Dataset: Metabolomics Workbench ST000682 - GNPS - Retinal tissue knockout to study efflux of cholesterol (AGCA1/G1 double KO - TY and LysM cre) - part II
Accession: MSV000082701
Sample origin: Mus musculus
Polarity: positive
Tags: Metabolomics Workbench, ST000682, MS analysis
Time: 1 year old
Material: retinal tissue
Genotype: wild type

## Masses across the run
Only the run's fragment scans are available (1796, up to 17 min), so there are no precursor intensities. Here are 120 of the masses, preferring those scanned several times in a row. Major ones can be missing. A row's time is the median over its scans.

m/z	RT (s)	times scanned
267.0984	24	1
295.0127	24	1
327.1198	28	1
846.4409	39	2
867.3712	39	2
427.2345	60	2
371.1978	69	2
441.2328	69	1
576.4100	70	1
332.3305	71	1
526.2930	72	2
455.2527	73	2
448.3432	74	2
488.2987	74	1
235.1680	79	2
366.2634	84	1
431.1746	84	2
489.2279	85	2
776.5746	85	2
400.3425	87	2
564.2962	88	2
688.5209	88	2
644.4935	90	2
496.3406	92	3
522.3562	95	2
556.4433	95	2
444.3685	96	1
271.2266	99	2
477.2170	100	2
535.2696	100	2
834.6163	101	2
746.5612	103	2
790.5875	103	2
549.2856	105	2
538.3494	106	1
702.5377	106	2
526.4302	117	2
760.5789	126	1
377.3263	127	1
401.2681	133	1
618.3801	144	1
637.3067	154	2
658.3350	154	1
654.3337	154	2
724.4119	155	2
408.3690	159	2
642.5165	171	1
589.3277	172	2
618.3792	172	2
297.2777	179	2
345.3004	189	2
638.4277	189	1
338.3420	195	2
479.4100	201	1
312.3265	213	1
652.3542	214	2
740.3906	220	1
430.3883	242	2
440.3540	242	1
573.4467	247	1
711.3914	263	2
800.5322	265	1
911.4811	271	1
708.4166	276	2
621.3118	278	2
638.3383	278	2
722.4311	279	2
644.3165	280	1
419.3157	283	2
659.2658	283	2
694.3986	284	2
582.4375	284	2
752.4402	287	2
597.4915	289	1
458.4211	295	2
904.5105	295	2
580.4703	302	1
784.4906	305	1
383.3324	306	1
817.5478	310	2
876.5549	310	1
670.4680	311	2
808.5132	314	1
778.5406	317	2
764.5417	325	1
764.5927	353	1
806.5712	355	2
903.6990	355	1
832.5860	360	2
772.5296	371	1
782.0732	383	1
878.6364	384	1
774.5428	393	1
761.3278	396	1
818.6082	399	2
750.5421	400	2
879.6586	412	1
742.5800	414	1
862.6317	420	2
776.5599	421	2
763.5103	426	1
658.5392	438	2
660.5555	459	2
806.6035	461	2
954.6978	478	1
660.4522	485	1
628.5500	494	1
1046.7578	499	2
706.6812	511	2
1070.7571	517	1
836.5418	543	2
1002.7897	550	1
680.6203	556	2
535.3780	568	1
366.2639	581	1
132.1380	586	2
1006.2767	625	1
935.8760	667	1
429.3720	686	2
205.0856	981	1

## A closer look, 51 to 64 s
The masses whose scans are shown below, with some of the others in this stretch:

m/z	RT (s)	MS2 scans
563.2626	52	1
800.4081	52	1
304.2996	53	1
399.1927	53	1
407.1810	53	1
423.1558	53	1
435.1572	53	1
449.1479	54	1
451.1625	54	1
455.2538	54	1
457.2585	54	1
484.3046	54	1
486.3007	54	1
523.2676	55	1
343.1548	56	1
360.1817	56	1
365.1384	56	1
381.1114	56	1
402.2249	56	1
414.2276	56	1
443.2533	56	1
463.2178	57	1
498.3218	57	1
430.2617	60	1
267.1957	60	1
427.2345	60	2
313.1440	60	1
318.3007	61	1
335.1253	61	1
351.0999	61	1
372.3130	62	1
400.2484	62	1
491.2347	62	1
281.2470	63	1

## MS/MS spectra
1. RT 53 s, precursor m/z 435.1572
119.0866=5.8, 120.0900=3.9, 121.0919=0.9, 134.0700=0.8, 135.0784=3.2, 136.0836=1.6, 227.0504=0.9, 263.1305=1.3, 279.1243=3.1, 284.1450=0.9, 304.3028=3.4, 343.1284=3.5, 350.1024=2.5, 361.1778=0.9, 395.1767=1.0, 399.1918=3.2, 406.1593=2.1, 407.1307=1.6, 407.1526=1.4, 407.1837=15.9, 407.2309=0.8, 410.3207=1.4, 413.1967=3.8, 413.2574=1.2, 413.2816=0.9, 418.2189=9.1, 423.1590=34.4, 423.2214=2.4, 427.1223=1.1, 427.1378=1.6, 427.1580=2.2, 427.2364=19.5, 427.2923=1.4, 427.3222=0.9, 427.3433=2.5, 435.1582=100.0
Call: Tentative composition C24H28KO5+. This ion alone may not settle the call.

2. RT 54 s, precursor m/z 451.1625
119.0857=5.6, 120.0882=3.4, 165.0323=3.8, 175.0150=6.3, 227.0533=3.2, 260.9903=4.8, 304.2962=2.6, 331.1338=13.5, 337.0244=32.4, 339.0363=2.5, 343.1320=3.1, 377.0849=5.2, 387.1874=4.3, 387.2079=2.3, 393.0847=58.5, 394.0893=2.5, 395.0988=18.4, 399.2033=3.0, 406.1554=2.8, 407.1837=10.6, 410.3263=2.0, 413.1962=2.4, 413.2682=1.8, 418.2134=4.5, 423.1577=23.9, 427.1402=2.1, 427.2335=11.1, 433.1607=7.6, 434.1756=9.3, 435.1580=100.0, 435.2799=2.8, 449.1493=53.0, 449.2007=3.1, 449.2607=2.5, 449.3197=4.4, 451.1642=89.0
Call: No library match. No formula scored well. Precursor loses C4H8 to 395.0988. Small ions: 119.0857 C9H11+.

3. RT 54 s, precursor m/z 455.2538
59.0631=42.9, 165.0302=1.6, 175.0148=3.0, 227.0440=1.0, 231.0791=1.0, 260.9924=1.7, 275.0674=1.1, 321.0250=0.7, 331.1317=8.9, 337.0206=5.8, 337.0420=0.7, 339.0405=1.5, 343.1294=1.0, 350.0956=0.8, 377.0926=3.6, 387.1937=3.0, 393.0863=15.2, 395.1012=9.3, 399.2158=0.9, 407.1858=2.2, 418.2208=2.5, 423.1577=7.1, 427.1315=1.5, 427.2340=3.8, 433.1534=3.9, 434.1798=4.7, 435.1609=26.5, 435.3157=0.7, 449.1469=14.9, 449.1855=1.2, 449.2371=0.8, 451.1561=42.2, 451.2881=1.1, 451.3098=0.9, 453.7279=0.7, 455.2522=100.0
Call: Composition C26H35N2O5+; not identified further. This ion alone may not settle the call.

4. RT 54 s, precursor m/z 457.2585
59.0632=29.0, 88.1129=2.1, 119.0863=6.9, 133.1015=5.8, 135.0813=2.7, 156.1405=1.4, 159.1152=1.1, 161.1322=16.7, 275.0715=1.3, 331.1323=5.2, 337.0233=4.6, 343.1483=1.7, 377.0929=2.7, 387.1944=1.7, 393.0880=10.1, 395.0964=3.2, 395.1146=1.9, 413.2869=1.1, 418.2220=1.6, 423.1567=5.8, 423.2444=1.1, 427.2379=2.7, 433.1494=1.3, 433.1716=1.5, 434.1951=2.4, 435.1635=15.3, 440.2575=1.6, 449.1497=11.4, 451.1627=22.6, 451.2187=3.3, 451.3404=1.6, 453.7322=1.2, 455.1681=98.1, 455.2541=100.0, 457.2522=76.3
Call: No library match. No formula scored well. Small ions: 161.1322 C12H17+, 133.1015 C10H13+, 119.0863 C9H11+.

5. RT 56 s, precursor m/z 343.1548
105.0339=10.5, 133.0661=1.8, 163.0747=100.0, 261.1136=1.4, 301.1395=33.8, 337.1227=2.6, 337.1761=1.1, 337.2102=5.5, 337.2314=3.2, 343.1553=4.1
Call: [M+H]+ of C20H22O5; best candidate, uncertain: Di(propylene glycol) dibenzoate, CC(COCC(C)OC(=O)c1ccccc1)OC(=O)c1ccccc1. Estimated probability 0.66. Likely class: Benzene and substituted derivatives.
Structure candidates for C20H22O5 [M+H]+, most likely first:
66% Di(propylene glycol) dibenzoate, CC(COCC(C)OC(=O)c1ccccc1)OC(=O)c1ccccc1
9% 2-(2-benzoyloxypropoxy)propyl benzoate, CC(COC(=O)c1ccccc1)OCC(C)OC(=O)c1ccccc1
8% 3-(3-benzoyloxypropoxy)propyl benzoate, O=C(OCCCOCCCOC(=O)c1ccccc1)c1ccccc1
8% 2-(1-benzoyloxypropan-2-yloxy)propyl benzoate, CC(COC(=O)c1ccccc1)OC(C)COC(=O)c1ccccc1
9% not listed
Peaks:
m/z 105.0339 C7H5O+
m/z 163.0747 C10H11O2+
m/z 343.1553 precursor

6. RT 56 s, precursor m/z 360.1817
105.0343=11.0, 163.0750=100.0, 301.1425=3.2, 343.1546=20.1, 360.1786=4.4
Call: Appears at about the same time as scan 5, and the two masses fit one molecule, C20H22O5, as [M+H]+ there and [M+NH4]+ here. [M+NH4]+ of C20H22O5; a weak lead is Di(propylene glycol) dibenzoate, CC(COCC(C)OC(=O)c1ccccc1)OC(=O)c1ccccc1 or something close to it. Estimated probability 0.58.
Structure candidates for C20H22O5 [M+NH4]+, most likely first:
40% Di(propylene glycol) dibenzoate, CC(COCC(C)OC(=O)c1ccccc1)OC(=O)c1ccccc1
8% 3-(3-benzoyloxypropoxy)propyl benzoate, O=C(OCCCOCCCOC(=O)c1ccccc1)c1ccccc1
4% 2-(2-benzoyloxypropoxy)propyl benzoate, CC(COC(=O)c1ccccc1)OCC(C)OC(=O)c1ccccc1
3% 2-(1-benzoyloxypropan-2-yloxy)propyl benzoate, CC(COC(=O)c1ccccc1)OC(C)COC(=O)c1ccccc1
45% not listed
Peaks:
m/z 105.0343 C7H5O+
m/z 163.0750 C10H11O2+
m/z 343.1546 C20H23O5+ loss of NH3
m/z 360.1786 precursor

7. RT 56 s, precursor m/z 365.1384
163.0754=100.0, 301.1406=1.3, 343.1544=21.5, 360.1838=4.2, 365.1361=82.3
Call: [M+Na]+ of C20H22O5; best candidate, uncertain: Di(propylene glycol) dibenzoate, CC(COCC(C)OC(=O)c1ccccc1)OC(=O)c1ccccc1. This ion alone may not settle the call. Estimated probability 0.58.
Peaks:
m/z 163.0754 C10H11O2+
m/z 365.1361 precursor

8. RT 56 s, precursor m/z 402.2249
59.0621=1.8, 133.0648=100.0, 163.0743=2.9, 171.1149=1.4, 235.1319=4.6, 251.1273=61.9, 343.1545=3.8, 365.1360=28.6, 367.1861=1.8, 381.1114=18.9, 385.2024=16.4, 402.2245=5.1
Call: Tentative composition C23H32NO5+. Estimated probability 0.67.
Peaks:
m/z 133.0648 C9H9O+
m/z 235.1319 C14H19O3+
m/z 251.1273 C14H19O4+
m/z 385.2024 C23H29O5+ loss of NH3
m/z 402.2245 precursor

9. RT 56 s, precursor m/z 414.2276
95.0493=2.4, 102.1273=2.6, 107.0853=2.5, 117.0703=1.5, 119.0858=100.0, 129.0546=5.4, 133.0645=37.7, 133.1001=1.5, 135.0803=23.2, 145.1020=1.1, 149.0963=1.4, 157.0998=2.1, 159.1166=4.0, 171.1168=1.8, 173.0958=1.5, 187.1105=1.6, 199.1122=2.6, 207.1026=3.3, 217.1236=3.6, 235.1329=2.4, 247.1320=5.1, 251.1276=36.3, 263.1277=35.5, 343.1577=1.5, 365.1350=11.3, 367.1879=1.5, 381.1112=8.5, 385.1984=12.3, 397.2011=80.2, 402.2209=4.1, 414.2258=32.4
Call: Composition C24H32NO5+; not identified further. Estimated probability 0.99.
Peaks:
m/z 119.0858 C9H11+
m/z 129.0546 C6H9O3+
m/z 133.0645 C9H9O+
m/z 135.0803 C9H11O+
m/z 159.1166 C12H15+
m/z 247.1320 C15H19O3+
m/z 251.1276 C14H19O4+
m/z 263.1277 C15H19O4+
m/z 397.2011 C24H29O5+ loss of NH3
m/z 414.2258 precursor

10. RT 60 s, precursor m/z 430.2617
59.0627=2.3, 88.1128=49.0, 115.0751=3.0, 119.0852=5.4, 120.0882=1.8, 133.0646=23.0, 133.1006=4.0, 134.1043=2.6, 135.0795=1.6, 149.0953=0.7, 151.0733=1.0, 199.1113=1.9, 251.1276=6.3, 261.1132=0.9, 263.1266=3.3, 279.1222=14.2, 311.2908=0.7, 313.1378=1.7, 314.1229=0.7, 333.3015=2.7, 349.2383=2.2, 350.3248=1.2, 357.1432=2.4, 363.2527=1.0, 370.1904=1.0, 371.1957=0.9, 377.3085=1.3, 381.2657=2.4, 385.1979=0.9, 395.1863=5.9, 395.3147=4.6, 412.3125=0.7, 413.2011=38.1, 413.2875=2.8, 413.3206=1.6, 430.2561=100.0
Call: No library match. No formula scored well. Small ions: 133.1006 C10H13+, 119.0852 C9H11+, 88.1128 C5H14N+.

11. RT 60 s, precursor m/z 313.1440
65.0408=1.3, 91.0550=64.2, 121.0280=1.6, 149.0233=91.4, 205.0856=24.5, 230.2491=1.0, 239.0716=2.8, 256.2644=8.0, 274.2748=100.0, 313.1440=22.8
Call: Likely Benzyl butyl phthalate, CCCCOC(=O)c1ccccc1C(=O)OCc1ccccc1 or a close isomer (C19H20O4, [M+H]+). Estimated probability 0.78.
Peaks:
m/z 91.0550 C7H7+
m/z 149.0233 C8H5O3+
m/z 205.0856 C12H13O3+
m/z 313.1440 precursor

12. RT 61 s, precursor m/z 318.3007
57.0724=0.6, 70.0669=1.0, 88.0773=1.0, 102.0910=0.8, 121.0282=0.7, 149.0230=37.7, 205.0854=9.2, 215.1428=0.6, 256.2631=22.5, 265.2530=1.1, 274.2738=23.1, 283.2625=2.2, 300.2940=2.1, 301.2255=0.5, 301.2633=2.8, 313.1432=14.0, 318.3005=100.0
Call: Composition C18H40NO3+; not identified further.

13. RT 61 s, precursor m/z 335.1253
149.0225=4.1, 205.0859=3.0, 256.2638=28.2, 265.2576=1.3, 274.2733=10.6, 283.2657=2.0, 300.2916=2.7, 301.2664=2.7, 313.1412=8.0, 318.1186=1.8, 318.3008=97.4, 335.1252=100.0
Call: Composition C19H20NaO4+; not identified further. This ion alone may not settle the call. Much of the strong signal is not assigned to this ion.

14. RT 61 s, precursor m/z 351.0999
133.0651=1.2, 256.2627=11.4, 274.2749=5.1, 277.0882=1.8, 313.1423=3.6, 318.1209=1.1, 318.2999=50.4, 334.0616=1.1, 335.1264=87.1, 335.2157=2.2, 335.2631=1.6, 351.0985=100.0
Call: Composition C19H20KO4+; not identified further. This ion alone may not settle the call. Much of the strong signal is not assigned to this ion.

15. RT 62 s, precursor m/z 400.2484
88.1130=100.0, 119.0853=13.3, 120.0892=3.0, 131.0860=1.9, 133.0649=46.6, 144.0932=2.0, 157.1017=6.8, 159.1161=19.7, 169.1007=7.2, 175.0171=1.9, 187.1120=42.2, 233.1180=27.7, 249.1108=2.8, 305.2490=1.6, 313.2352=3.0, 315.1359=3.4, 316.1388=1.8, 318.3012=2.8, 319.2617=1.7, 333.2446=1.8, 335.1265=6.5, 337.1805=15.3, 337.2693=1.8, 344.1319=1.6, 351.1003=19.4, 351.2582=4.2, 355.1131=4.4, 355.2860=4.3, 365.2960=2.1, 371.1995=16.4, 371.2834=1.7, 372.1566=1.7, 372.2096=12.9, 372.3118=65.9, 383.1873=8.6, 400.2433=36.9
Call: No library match. No formula scored well. Small ions: 169.1007 C13H13+, 159.1161 C12H15+, 157.1017 C12H13+, 119.0853 C9H11+, 88.1130 C5H14N+.

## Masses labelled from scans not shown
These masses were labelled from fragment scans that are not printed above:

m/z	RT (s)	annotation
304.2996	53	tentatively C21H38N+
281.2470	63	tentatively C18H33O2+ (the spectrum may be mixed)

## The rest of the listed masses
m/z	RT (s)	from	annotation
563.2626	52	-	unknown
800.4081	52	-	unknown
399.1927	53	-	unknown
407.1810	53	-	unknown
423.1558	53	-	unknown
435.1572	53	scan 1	tentatively C24H28KO5+
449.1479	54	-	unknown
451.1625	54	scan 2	unknown
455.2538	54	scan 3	probably C26H35N2O5+
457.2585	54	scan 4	unknown
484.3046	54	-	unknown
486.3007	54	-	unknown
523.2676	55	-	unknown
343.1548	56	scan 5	tentatively Di(propylene glycol) dibenzoate, C20H22O5 [M+H]+, usually a lab contaminant
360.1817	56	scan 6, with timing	probably [M+NH4]+ of the molecule that gives 343.1548 (tentatively Di(propylene glycol) dibenzoate), usually a lab contaminant
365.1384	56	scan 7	tentatively Di(propylene glycol) dibenzoate, C20H22O5 [M+Na]+, usually a lab contaminant
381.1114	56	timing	probably [M+K]+ of the molecule that gives 343.1548 (tentatively Di(propylene glycol) dibenzoate), usually a lab contaminant
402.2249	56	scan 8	tentatively C23H32NO5+
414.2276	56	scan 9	C24H32NO5+
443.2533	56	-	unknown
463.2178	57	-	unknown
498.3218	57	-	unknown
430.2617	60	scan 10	unknown
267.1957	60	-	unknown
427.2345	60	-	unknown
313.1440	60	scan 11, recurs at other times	likely Benzyl butyl phthalate or an isomer, C19H20O4 [M+H]+, usually a lab contaminant (perhaps background, or a peak's tail)
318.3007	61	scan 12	probably C18H40NO3+
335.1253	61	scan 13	probably C19H20NaO4+ (the spectrum may be mixed)
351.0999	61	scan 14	probably C19H20KO4+ (the spectrum may be mixed)
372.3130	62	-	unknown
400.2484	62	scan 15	unknown
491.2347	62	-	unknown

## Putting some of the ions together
- At 56 s, 3 masses probably come from one molecule, tentatively Di(propylene glycol) dibenzoate (C20H22O5), usually a lab contaminant: 343.1548 [M+H]+, 360.1817 [M+NH4]+ and 381.1114 [M+K]+.